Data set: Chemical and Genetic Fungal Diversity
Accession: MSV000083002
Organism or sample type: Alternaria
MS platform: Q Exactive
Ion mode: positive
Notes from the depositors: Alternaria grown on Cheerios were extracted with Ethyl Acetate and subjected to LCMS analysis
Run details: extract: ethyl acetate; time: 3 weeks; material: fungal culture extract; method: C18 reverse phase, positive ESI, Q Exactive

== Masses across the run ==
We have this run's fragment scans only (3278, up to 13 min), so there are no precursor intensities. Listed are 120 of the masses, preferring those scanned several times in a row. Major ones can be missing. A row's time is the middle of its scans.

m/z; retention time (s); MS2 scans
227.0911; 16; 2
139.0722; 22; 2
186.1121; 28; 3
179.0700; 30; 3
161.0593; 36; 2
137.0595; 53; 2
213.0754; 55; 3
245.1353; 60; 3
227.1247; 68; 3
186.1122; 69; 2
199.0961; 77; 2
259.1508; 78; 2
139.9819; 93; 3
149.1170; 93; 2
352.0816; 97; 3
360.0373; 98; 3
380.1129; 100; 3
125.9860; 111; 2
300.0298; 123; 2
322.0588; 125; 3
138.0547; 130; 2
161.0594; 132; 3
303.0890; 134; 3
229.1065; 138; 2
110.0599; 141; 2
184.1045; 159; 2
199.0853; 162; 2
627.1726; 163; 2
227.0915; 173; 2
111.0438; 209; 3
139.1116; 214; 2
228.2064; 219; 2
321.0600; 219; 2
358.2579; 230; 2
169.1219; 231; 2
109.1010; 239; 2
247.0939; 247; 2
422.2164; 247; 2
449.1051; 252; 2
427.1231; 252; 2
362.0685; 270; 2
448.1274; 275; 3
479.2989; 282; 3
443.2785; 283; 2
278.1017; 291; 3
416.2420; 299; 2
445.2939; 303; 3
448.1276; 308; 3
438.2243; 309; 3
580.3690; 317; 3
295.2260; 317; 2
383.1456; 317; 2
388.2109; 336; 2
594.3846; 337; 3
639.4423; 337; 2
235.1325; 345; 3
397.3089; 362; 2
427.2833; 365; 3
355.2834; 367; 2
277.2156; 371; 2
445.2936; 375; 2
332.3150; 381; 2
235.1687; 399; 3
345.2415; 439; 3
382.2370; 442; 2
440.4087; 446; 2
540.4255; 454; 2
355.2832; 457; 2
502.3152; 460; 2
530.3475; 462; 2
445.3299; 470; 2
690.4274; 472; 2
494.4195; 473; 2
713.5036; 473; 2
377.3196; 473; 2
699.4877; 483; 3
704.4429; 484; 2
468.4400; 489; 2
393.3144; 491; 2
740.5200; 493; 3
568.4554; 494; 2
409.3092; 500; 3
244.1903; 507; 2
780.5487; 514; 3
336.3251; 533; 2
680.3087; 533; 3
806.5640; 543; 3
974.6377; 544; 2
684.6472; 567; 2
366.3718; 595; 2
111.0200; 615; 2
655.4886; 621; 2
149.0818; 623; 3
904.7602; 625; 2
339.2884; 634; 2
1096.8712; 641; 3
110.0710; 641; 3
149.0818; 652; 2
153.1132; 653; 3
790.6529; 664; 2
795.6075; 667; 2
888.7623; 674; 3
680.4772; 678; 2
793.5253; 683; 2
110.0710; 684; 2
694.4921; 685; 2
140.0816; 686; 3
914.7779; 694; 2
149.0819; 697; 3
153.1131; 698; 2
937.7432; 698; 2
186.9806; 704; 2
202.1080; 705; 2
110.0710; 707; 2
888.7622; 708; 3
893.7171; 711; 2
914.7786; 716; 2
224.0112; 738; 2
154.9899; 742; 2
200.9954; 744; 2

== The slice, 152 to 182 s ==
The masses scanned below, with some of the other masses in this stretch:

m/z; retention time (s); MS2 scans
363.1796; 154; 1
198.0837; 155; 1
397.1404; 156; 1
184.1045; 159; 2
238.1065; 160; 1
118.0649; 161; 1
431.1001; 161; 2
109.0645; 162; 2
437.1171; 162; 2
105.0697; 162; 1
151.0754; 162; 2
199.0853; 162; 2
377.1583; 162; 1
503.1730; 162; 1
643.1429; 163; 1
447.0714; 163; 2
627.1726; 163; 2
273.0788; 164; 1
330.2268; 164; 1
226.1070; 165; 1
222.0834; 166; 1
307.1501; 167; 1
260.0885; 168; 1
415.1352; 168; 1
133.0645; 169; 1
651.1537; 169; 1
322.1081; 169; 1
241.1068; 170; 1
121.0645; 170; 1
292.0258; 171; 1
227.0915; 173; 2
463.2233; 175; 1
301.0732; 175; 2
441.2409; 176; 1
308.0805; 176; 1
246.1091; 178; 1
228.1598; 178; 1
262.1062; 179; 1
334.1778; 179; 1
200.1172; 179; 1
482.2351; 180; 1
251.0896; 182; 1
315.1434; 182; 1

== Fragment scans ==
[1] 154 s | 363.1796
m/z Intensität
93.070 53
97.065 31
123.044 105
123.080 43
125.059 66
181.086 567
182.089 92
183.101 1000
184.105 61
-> Ion C20H27O6+, likely [M+H]+ of C20H26O6; structure open.
Annotated peaks:
  m/z 183.101 C10H15O3+
  m/z 181.086 C10H13O3+
  m/z 125.059 C7H9O2+
  m/z 123.080 C8H11O+
  m/z 123.044 C7H7O2+
  m/z 93.070 C7H9+

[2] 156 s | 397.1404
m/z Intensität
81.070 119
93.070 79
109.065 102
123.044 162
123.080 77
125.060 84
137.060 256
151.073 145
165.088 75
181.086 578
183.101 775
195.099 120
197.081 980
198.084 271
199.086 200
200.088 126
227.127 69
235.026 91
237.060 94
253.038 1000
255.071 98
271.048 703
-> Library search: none. No confident formula. Fragments with one fitting formula: 137.060 C8H9O2+, 125.060 C7H9O2+, 123.080 C8H11O+, 123.044 C7H7O2+, 109.065 C7H9O+, 93.070 C7H9+, 81.070 C6H9+.

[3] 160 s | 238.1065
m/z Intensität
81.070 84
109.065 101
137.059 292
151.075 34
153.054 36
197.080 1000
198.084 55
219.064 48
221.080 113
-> Ion formula probably C12H16NO4+.
Annotated peaks:
  m/z 221.080 C12H13O4+
  m/z 197.080 C10H13O4+
  m/z 137.059 C8H9O2+
  m/z 109.065 C7H9O+
  m/z 81.070 C6H9+

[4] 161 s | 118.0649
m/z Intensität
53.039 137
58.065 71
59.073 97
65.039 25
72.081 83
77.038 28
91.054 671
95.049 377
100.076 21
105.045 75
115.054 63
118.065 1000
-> Composition C8H8N+; not identified further.
Annotated peaks:
  m/z 91.054 C7H7+
  m/z 77.038 C6H5+
  m/z 53.039 C4H5+

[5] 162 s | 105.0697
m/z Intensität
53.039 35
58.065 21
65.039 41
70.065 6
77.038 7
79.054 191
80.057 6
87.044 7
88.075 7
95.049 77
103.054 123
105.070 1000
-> Composition C8H9+; not identified further.
Annotated peaks:
  m/z 105.070 C8H9+ (precursor)
  m/z 79.054 C6H7+
  m/z 65.039 C5H5+
  m/z 53.039 C4H5+

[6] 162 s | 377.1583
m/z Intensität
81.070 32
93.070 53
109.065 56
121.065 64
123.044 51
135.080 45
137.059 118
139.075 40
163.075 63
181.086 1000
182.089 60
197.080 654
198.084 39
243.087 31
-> Composition C20H25O7+; not identified further.
Annotated peaks:
  m/z 197.080 C10H13O4+
  m/z 181.086 C10H13O3+
  m/z 163.075 C10H11O2+
  m/z 139.075 C8H11O2+
  m/z 137.059 C8H9O2+
  m/z 135.080 C9H11O+
  m/z 123.044 C7H7O2+
  m/z 121.065 C8H9O+
  m/z 109.065 C7H9O+
  m/z 93.070 C7H9+

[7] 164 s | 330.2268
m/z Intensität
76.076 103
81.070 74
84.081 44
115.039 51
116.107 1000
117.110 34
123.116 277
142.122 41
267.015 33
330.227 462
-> Ion C17H32NO5+, likely [M+H]+ of C17H31NO5; structure open. Class: Fatty Acyls.
Possible structures for C17H31NO5 [M+H]+ (probability):
  0.09 COCCN1C(C)(C)CC(OC(=O)CCCC(=O)O)CC1(C)C (in silico)
  0.06 COCCN1C(C)(C)CC(OC(=O)CCC(=O)OC)CC1(C)C (in silico)
  0.85 none of these
Annotated peaks:
  m/z 330.227 C17H32NO5+ (precursor)
  m/z 142.122 C8H16NO+
  m/z 123.116 C9H15+
  m/z 116.107 C6H14NO+
  m/z 115.039 C5H7O3+
  m/z 84.081 C5H10N+
  m/z 81.070 C6H9+
  m/z 76.076 C3H10NO+

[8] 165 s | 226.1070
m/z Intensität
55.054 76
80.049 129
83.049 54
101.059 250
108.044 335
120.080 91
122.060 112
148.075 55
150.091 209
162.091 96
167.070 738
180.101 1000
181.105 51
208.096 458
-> Ion C11H16NO4+, likely [M+H]+ of C11H15NO4; structure open.
Possible structures for C11H15NO4 [M+H]+ (probability):
  0.11 5-[2-formyl-5-(hydroxymethyl)pyrrol-1-yl]pentanoic acid, O=Cc1ccc(CO)n1CCCCC(=O)O (in silico)
  0.89 none of these
Annotated peaks:
  m/z 208.096 C11H14NO3+
  m/z 180.101 C10H14NO2+
  m/z 167.070 C9H11O3+
  m/z 162.091 C10H12NO+
  m/z 150.091 C9H12NO+
  m/z 148.075 C9H10NO+
  m/z 122.060 C7H8NO+
  m/z 120.080 C8H10N+
  m/z 108.044 C6H6NO+
  m/z 101.059 C5H9O2+
  m/z 83.049 C5H7O+
  m/z 80.049 C5H6N+
  m/z 55.054 C4H7+

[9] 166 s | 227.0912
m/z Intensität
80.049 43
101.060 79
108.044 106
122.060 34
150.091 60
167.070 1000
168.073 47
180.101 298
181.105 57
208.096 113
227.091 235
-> Ion C11H15O5+, likely [M+H]+ of C11H14O5; structure open.
Annotated peaks:
  m/z 227.091 C11H15O5+ (precursor)
  m/z 167.070 C9H11O3+
  m/z 101.060 C5H9O2+

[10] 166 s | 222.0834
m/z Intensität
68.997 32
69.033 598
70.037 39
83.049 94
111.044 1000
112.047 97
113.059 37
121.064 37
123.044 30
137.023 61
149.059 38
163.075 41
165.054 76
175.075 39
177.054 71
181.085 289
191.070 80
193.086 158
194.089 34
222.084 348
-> Composition C12H13O4+; not identified further. What was isolated is the M+1 isotope of that ion.

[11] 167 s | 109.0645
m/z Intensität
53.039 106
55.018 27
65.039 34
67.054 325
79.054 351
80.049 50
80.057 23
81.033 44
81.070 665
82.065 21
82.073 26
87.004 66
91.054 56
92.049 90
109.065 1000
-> Composition C7H9O+; not identified further.
Annotated peaks:
  m/z 109.065 C7H9O+ (precursor)
  m/z 91.054 C7H7+
  m/z 81.070 C6H9+
  m/z 81.033 C5H5O+
  m/z 79.054 C6H7+
  m/z 67.054 C5H7+
  m/z 65.039 C5H5+
  m/z 55.018 C3H3O+
  m/z 53.039 C4H5+

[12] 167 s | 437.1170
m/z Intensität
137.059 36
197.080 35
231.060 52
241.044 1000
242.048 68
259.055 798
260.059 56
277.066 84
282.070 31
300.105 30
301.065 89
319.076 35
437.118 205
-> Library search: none. No confident formula.

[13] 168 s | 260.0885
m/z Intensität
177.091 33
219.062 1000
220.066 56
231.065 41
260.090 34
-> Ion formula probably C12H15NNaO4+. This scan alone may not settle the call.
Possible structures for C12H15NO4 [M+Na]+ (probability):
  0.18 Ethopabate, CCOc1cc(NC(C)=O)ccc1C(=O)OC
  0.82 none of these
Annotated peaks:
  m/z 260.090 C12H15NNaO4+ (precursor)
  m/z 219.062 C10H12NaO4+

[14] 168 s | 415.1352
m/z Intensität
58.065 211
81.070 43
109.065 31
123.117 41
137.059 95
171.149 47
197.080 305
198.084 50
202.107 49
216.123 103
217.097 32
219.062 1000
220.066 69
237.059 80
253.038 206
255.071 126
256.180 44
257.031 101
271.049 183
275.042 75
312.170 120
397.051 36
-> Ion formula probably C20H24NaO8+. Another ion of the same compound would help confirm this.
Annotated peaks:
  m/z 237.059 C8H13O8+
  m/z 219.062 C10H12NaO4+
  m/z 197.080 C10H13O4+
  m/z 137.059 C8H9O2+
  m/z 123.117 C9H15+
  m/z 81.070 C6H9+

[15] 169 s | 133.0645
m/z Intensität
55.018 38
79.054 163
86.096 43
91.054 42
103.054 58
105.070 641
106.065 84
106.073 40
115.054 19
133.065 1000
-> Composition C9H9O+; not identified further.
Annotated peaks:
  m/z 133.065 C9H9O+ (precursor)
  m/z 105.070 C8H9+
  m/z 103.054 C8H7+
  m/z 91.054 C7H7+
  m/z 79.054 C6H7+
  m/z 55.018 C3H3O+

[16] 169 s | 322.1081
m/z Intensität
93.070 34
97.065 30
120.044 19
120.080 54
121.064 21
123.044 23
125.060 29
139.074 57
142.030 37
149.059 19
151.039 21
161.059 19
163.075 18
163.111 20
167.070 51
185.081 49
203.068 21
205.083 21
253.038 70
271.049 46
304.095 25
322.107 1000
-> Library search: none. No confident formula. Fragments with one fitting formula: 125.060 C7H9O2+, 123.044 C7H7O2+, 121.064 C8H9O+, 120.080 C8H10N+, 97.065 C6H9O+, 93.070 C7H9+. Possible markers: 120.080 (phenylalanine immonium).

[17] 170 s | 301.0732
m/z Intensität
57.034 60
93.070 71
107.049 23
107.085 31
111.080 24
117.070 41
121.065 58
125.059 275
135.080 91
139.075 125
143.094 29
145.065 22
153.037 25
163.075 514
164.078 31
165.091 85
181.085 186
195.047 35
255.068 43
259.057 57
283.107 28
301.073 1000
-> Ion formula probably C13H17O6S+.
Annotated peaks:
  m/z 301.073 C13H17O6S+ (precursor)
  m/z 255.068 C12H15O4S+
  m/z 195.047 C10H11O2S+
  m/z 181.085 C10H13O3+
  m/z 165.091 C10H13O2+
  m/z 163.075 C10H11O2+
  m/z 153.037 C8H9OS+
  m/z 145.065 C10H9O+
  m/z 139.075 C8H11O2+
  m/z 135.080 C9H11O+
  m/z 125.059 C7H9O2+
  m/z 121.065 C8H9O+
  m/z 117.070 C9H9+
  m/z 111.080 C7H11O+
  m/z 107.085 C8H11+
  m/z 107.049 C7H7O+
  m/z 93.070 C7H9+
  m/z 57.034 C3H5O+

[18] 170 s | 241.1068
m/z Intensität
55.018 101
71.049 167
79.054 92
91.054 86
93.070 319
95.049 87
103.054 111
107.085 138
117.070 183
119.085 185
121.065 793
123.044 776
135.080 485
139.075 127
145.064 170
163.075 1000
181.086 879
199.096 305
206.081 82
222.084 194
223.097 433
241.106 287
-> Ion C12H17O5+, likely [M+H]+ of C12H16O5; structure open.
Annotated peaks:
  m/z 241.106 C12H17O5+ (precursor)
  m/z 223.097 C12H15O4+
  m/z 199.096 C10H15O4+
  m/z 181.086 C10H13O3+
  m/z 163.075 C10H11O2+
  m/z 145.064 C10H9O+
  m/z 139.075 C8H11O2+
  m/z 135.080 C9H11O+
  m/z 123.044 C7H7O2+
  m/z 121.065 C8H9O+
  m/z 119.085 C9H11+
  m/z 117.070 C9H9+
  m/z 107.085 C8H11+
  m/z 103.054 C8H7+
  m/z 95.049 C6H7O+
  m/z 93.070 C7H9+
  m/z 91.054 C7H7+
  m/z 79.054 C6H7+
  m/z 71.049 C4H7O+
  m/z 55.018 C3H3O+

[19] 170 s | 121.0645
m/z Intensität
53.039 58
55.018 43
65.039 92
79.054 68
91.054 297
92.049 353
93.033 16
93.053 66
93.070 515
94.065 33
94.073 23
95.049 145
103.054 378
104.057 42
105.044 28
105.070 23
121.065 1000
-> Composition C8H9O+; not identified further.
Annotated peaks:
  m/z 121.065 C8H9O+ (precursor)
  m/z 103.054 C8H7+
  m/z 95.049 C6H7O+
  m/z 93.070 C7H9+
  m/z 91.054 C7H7+
  m/z 79.054 C6H7+
  m/z 65.039 C5H5+
  m/z 55.018 C3H3O+
  m/z 53.039 C4H5+

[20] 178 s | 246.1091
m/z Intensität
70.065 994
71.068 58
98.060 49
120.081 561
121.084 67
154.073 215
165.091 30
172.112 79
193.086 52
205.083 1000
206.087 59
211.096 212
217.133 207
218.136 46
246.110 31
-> Ion formula probably C12H17NNaO3+. Another ion of the same compound would help confirm this.
Annotated peaks:
  m/z 246.110 C12H17NNaO3+ (precursor)
  m/z 205.083 C10H14NaO3+
  m/z 193.086 C11H13O3+
  m/z 172.112 C12H14N+
  m/z 120.081 C8H10N+
  m/z 98.060 C5H8NO+
  m/z 70.065 C4H8N+

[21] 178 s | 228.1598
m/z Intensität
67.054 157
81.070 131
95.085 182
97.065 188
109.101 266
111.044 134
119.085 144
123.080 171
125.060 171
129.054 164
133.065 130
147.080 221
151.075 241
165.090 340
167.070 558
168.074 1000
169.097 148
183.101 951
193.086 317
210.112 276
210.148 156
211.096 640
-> Ion formula probably C12H22NO3+.
Annotated peaks:
  m/z 210.148 C12H20NO2+
  m/z 183.101 C10H15O3+
  m/z 165.090 C10H13O2+
  m/z 151.075 C9H11O2+
  m/z 147.080 C10H11O+
  m/z 133.065 C9H9O+
  m/z 129.054 C6H9O3+
  m/z 125.060 C7H9O2+
  m/z 123.080 C8H11O+
  m/z 119.085 C9H11+
  m/z 111.044 C6H7O2+
  m/z 109.101 C8H13+
  m/z 97.065 C6H9O+
  m/z 95.085 C7H11+
  m/z 81.070 C6H9+
  m/z 67.054 C5H7+

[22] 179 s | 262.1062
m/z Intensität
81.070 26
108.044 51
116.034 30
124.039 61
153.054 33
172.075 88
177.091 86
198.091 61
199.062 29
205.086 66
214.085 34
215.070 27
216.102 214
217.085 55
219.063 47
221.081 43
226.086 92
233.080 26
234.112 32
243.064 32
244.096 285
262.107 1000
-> Ion C14H16NO4+, likely [M+H]+ of C14H15NO4; structure open.
Annotated peaks:
  m/z 262.107 C14H16NO4+ (precursor)
  m/z 244.096 C14H14NO3+
  m/z 234.112 C13H16NO3+
  m/z 233.080 C13H13O4+
  m/z 226.086 C14H12NO2+
  m/z 221.081 C12H13O4+
  m/z 217.085 C13H13O3+
  m/z 216.102 C13H14NO2+
  m/z 215.070 C13H11O3+
  m/z 214.085 C13H12NO2+
  m/z 205.086 C12H13O3+
  m/z 199.062 C12H9NO2+•
  m/z 198.091 C13H12NO+
  m/z 177.091 C11H13O2+
  m/z 172.075 C11H10NO+
  m/z 153.054 C8H9O3+
  m/z 124.039 C6H6NO2+
  m/z 116.034 C4H6NO3+
  m/z 108.044 C6H6NO+
  m/z 81.070 C6H9+

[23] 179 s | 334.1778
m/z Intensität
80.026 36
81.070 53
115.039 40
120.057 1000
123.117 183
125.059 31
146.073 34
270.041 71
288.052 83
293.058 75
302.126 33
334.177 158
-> Ion C16H29ClNO4+, likely [M+H]+ of C16H28ClNO4; structure open.
Possible structures for C16H28ClNO4 [M+H]+ (probability):
  0.14 CC1(C)CC(OC(=O)CCCC(=O)O)CC(C)(C)N1CCCl (in silico)
  0.86 none of these
Annotated peaks:
  m/z 334.177 C16H29ClNO4+ (precursor)
  m/z 123.117 C9H15+
  m/z 120.057 C5H11ClN+
  m/z 81.070 C6H9+

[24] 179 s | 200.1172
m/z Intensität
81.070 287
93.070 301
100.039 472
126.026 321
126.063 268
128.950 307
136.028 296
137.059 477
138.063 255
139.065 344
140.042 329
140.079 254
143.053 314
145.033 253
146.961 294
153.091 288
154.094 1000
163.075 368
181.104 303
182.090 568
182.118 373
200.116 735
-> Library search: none. No confident formula. Fragments with one fitting formula: 153.091 C9H13O2+, 93.070 C7H9+, 81.070 C6H9+.

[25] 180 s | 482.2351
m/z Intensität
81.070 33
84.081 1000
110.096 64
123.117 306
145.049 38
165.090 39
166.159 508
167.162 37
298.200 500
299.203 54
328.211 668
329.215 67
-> Ion C22H37NNaO9+, likely [M+Na]+ of C22H37NO9; structure open. Another ion of the same compound would help confirm this.
Annotated peaks:
  m/z 328.211 C17H30NO5+
  m/z 298.200 C16H28NO4+
  m/z 166.159 C11H20N+
  m/z 123.117 C9H15+
  m/z 110.096 C7H12N+
  m/z 84.081 C5H10N+

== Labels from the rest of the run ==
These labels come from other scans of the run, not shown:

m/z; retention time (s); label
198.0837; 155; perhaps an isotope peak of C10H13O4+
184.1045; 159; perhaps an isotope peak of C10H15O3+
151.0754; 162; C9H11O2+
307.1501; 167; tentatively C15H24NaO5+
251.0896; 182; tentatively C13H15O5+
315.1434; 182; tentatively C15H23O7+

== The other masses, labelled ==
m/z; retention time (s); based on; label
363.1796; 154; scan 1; probably C20H26O6 [M+H]+
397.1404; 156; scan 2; unknown
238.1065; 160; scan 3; tentatively C12H16NO4+
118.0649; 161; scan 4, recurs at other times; C8H8N+ (perhaps background, or a peak's tail)
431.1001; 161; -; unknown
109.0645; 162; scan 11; C7H9O+
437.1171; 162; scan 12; unknown
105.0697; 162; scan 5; C8H9+
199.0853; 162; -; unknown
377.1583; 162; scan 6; C20H25O7+
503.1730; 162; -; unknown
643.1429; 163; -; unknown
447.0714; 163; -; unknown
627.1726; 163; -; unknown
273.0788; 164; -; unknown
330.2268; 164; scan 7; probably C17H31NO5 [M+H]+
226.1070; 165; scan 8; probably C11H15NO4 [M+H]+
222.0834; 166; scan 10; perhaps an isotope peak of C12H13O4+
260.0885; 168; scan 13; tentatively C12H15NNaO4+
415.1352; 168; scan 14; tentatively C20H24NaO8+
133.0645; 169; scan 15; C9H9O+
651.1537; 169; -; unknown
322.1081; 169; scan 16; unknown
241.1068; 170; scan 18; probably C12H16O5 [M+H]+
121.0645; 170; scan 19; C8H9O+
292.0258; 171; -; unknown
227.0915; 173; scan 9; probably C11H14O5 [M+H]+
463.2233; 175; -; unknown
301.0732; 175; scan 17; tentatively C13H17O6S+
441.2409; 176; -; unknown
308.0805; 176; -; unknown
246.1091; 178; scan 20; tentatively C12H17NNaO3+
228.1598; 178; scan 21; tentatively C12H22NO3+
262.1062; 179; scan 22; probably C14H15NO4 [M+H]+
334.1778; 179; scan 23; probably C16H28ClNO4 [M+H]+
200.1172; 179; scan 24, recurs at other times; unknown (perhaps background, or a peak's tail)
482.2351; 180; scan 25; probably C22H37NO9 [M+Na]+